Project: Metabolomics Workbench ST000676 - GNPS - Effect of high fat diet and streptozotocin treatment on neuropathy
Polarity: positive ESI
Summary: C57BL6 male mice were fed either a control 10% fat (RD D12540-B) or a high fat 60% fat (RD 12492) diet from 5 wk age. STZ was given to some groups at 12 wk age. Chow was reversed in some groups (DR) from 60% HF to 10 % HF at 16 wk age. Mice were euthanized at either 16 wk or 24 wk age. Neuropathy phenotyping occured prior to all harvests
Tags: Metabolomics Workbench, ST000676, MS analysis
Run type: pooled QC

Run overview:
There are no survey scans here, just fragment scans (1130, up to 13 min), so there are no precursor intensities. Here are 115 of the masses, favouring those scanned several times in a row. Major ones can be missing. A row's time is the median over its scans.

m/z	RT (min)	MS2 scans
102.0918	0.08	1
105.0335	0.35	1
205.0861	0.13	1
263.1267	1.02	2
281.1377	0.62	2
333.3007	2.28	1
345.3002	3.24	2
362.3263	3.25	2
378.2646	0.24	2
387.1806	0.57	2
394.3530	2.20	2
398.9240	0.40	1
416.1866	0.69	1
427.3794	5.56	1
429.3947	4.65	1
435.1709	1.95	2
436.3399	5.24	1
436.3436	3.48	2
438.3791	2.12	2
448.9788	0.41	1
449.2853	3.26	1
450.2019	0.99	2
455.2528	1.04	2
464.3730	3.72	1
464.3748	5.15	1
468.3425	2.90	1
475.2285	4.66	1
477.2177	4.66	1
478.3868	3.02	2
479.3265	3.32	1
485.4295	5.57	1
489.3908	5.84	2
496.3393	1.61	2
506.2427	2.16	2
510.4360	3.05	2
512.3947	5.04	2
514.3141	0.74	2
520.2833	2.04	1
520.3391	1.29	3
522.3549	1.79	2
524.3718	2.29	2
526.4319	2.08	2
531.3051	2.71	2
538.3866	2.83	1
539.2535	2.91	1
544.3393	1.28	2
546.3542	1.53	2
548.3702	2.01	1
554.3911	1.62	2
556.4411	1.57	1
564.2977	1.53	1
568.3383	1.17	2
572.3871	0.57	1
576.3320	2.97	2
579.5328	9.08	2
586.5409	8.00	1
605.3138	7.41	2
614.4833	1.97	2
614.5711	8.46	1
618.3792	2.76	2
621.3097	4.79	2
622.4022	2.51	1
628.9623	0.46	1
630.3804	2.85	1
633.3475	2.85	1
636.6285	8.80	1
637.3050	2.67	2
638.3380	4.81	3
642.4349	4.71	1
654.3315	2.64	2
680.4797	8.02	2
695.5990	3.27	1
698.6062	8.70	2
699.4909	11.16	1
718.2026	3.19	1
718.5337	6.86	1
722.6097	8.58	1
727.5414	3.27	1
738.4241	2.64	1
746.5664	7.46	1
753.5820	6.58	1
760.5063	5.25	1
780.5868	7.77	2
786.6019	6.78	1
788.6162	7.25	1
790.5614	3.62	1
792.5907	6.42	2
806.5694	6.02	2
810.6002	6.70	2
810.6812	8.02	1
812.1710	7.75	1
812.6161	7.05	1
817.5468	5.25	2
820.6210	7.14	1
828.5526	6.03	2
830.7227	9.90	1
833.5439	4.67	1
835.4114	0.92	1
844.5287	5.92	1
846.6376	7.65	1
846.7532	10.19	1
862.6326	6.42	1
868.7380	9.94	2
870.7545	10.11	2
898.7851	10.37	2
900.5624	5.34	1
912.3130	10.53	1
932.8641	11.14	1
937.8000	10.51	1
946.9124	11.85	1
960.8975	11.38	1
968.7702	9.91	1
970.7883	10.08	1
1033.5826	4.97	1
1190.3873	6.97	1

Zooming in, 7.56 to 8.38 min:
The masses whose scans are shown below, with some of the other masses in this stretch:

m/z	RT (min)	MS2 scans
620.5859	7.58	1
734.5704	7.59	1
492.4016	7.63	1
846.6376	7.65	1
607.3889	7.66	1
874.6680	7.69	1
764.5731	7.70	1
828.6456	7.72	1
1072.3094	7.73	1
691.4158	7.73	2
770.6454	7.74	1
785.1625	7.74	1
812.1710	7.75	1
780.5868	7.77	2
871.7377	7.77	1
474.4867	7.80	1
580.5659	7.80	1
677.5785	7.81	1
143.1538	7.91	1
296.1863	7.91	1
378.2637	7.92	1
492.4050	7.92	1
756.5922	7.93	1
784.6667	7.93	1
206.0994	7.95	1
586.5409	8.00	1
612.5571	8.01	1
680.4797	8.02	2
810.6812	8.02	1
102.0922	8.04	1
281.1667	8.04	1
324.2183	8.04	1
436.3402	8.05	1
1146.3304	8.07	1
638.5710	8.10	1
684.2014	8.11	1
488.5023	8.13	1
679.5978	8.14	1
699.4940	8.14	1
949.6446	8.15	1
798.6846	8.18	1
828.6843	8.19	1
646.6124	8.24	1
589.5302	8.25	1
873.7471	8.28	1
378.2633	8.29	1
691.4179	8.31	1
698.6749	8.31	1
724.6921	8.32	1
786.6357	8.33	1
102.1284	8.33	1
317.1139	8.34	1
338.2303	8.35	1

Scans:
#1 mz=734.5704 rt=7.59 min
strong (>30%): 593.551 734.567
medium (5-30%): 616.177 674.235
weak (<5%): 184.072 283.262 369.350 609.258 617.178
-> Precursor loses C2H8NO4P to 593.551. Ion formula probably C40H81NO8P+. Confidence 0.81. Class: Glycerophospholipids. A better scan would help confirm this.

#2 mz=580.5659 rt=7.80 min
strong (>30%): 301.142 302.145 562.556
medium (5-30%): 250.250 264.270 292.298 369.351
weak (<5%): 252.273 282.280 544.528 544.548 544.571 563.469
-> Precursor loses H2O to 562.556. Composition C37H74NO3+; not identified further. A better scan would help confirm this.

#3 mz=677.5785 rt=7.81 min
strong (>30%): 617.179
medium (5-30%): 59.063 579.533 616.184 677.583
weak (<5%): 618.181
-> Ion formula probably C41H77N2O5+. Another ion of the same compound would help confirm this. Much of the strong signal is not assigned to this ion.

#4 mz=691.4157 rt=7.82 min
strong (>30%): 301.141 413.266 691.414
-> Ion formula probably C40H60NaO8+. A better scan would help confirm this. Confidence 0.87.

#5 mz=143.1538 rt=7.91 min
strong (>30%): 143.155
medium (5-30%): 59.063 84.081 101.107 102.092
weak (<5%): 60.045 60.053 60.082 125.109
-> Precursor loses C3H6 to 101.107, C3H9N to 84.081. Assigned product ions: 101.107 C5H13N2+, 84.081 C5H10N+, 60.082 C3H10N+. Ion C8H19N2+, likely [M+H]+ of C8H18N2; structure open.

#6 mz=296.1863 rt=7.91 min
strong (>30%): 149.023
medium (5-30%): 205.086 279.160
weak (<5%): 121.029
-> Precursor loses NH3 to 279.160. Assigned product ions: 279.160 C16H23O4+, 149.023 C8H5O3+. Likely Dibutyl phthalate, CCCCOC(=O)c1ccccc1C(=O)OCCCC or a close isomer (C16H22O4, [M+NH4]+). Confidence 0.90. Class: Benzene and substituted derivatives.
Ranked candidates for C16H22O4 [M+NH4]+: Dibutyl phthalate, CCCCOC(=O)c1ccccc1C(=O)OCCCC 45%; Diisobutyl phthalate, CC(C)COC(=O)c1ccccc1C(=O)OCC(C)C 3%; none of these 52%

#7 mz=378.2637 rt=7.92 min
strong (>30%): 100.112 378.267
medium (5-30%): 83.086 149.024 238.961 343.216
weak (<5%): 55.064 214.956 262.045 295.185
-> Tentative formulas, best first: C22H36NO4+ 0.57. Under C22H36NO4+: peaks explained: 100.112 C6H14N+, 83.086 C6H11+.

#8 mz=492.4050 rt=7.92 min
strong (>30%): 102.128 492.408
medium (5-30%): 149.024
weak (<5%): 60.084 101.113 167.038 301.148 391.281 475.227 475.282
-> By mass alone: 102.128 C6H16N+. Tentative formulas, best first: C30H54NO4+ 0.46.

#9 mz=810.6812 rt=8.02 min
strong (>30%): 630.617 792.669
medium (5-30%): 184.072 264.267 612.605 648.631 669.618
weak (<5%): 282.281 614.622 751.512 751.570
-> Precursor loses H2O to 792.669, C6H12O6 to 630.617. Fragments: 792.669 C48H90NO7+, 630.617 C42H80NO2+. A weak lead: HexCer 42:2;O2, C48H91NO8, [M+H]+. Confidence 0.55.

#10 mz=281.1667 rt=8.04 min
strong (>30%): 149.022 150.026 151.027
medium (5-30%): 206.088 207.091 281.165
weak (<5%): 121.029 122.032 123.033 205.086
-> Ion formula probably C16H23O4+. The selected precursor is its M+2 isotope peak.

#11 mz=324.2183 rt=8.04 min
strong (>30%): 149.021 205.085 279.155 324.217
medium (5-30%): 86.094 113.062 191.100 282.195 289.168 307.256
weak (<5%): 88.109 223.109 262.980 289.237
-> Composition C18H30NO4+; not identified further. A better scan would help confirm this.

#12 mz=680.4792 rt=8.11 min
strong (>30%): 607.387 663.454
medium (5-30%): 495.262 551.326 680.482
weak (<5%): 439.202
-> Precursor loses NH3 to 663.454. Fragment formulas: 663.454 C42H64O4P+, 607.387 C38H56O4P+, 551.326 C34H48O4P+, 495.262 C30H40O4P+. Tentatively Tris(2,4-di-tert-butylphenyl)phosphate, CC(C)(C)c1ccc(OP(=O)(Oc2ccc(C(C)(C)C)cc2C(C)(C)C)Oc2ccc(C(C)(C)C)cc2C(C)(C)C)c(C(C)(C)C)c1 (C42H63O4P, [M+NH4]+). Confidence 0.61. Class: Organic phosphoric acids and derivatives.
Ranked candidates for C42H63O4P [M+NH4]+: Tris(2,4-di-tert-butylphenyl)phosphate, CC(C)(C)c1ccc(OP(=O)(Oc2ccc(C(C)(C)C)cc2C(C)(C)C)Oc2ccc(C(C)(C)C)cc2C(C)(C)C)c(C(C)(C)C)c1 61%; tris(3,5-ditert-butylphenyl) phosphate, CC(C)(C)c1cc(OP(=O)(Oc2cc(C(C)(C)C)cc(C(C)(C)C)c2)Oc2cc(C(C)(C)C)cc(C(C)(C)C)c2)cc(C(C)(C)C)c1 4%; none of these 35%

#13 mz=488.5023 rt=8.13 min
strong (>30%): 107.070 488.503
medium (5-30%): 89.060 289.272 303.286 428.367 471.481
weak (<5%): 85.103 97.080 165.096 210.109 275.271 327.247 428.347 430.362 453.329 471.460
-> By mass alone: 107.070 C4H11O3+, 89.060 C4H9O2+. Often a marker: 89.060 (polyethylene glycol unit); isomers are possible.

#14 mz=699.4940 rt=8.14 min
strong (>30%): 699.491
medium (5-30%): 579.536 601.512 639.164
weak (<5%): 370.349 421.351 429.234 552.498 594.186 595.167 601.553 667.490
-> Ion formula probably C37H73NaO8P+.

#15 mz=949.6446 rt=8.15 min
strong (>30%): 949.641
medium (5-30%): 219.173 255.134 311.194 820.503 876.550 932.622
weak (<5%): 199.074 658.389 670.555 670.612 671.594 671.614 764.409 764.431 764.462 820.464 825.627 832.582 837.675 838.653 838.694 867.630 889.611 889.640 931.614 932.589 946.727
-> Precursor loses NH3 to 932.622.

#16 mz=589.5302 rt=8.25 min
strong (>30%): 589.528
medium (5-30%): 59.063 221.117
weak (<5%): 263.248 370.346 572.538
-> Ion formula probably C37H69N2O3+. Another ion of the same compound would help confirm this.

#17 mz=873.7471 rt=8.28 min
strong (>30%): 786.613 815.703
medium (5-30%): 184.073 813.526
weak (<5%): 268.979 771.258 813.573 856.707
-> Ion formula probably C50H101N2O9+. Another ion of the same compound would help confirm this. Confidence 0.53.

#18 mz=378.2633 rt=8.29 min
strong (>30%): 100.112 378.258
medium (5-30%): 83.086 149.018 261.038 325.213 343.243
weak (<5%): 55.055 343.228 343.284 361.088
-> Tentative formulas, best first: C22H36NO4+ 0.75. Under C22H36NO4+: assigned ions: 343.228 C22H31O3+, 100.112 C6H14N+, 83.086 C6H11+.

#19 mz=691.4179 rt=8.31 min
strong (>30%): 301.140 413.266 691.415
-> Ion formula probably C40H60NaO8+. A better scan would help confirm this. Confidence 0.89.

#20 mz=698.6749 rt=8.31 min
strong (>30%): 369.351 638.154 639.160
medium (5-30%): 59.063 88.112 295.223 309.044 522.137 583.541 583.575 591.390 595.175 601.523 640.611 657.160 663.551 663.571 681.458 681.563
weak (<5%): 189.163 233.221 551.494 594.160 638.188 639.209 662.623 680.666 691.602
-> Ion formula probably C47H88NO2+. A better scan would help confirm this.

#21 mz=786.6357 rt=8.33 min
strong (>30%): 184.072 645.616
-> Precursor loses C2H8NO4P to 645.616. Ion formula probably C45H89NO7P+. Confidence 0.79. Class: Glycerophospholipids. A better scan would help confirm this.

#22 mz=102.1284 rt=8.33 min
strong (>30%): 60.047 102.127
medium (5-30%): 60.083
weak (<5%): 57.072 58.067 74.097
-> Ion formula probably C6H16N+. Much of the strong signal is not assigned to this ion.

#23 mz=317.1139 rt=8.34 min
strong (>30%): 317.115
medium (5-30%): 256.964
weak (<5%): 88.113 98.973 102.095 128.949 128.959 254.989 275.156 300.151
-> Ion formula probably C16H22KO4+. Another ion of the same compound would help confirm this.

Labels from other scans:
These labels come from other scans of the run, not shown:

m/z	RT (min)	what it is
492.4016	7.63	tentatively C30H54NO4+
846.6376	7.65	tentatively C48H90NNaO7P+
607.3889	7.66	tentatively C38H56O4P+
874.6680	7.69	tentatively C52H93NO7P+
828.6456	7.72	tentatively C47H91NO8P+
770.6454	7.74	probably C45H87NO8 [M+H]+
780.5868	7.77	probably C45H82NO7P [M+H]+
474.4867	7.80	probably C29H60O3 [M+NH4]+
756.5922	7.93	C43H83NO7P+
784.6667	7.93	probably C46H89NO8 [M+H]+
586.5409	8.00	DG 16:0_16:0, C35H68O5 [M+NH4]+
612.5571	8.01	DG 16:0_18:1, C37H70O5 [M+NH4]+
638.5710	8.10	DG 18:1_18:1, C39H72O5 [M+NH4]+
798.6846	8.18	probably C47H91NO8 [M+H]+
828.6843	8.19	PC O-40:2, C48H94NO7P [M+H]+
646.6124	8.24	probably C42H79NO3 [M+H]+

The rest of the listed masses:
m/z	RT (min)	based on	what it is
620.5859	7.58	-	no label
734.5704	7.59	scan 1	tentatively C40H81NO8P+
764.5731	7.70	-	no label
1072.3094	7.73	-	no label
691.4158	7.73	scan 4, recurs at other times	tentatively C40H60NaO8+ (perhaps background, or a peak's tail)
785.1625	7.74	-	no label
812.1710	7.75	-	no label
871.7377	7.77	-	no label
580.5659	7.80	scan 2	probably C37H74NO3+
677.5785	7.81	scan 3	tentatively C41H77N2O5+ (the spectrum may be mixed)
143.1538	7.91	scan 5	probably C8H18N2 [M+H]+
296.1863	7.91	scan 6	likely Dibutyl phthalate or an isomer, C16H22O4 [M+NH4]+, usually a lab contaminant
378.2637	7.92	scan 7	no label
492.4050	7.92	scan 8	no label
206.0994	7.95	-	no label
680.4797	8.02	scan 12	tentatively Tris(2,4-di-tert-butylphenyl)phosphate, C42H63O4P [M+NH4]+, usually a lab contaminant
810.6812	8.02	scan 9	tentatively HexCer 42:2;O2, C48H91NO8 [M+H]+
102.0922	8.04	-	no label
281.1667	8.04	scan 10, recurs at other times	perhaps an isotope peak of C16H23O4+ (perhaps background, or a peak's tail)
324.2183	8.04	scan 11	probably C18H30NO4+
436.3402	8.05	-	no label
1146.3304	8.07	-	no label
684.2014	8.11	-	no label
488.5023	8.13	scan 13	no label
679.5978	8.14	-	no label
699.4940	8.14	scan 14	tentatively C37H73NaO8P+
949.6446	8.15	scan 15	no label
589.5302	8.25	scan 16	tentatively C37H69N2O3+
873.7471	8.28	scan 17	tentatively C50H101N2O9+
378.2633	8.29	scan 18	no label
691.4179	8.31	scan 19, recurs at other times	tentatively C40H60NaO8+ (perhaps background, or a peak's tail)
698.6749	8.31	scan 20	tentatively C47H88NO2+
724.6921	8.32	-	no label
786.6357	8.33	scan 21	tentatively C45H89NO7P+
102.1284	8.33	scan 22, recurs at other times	tentatively C6H16N+ (the spectrum may be mixed) (perhaps background, or a peak's tail)
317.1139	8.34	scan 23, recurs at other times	tentatively C16H22KO4+ (perhaps background, or a peak's tail)
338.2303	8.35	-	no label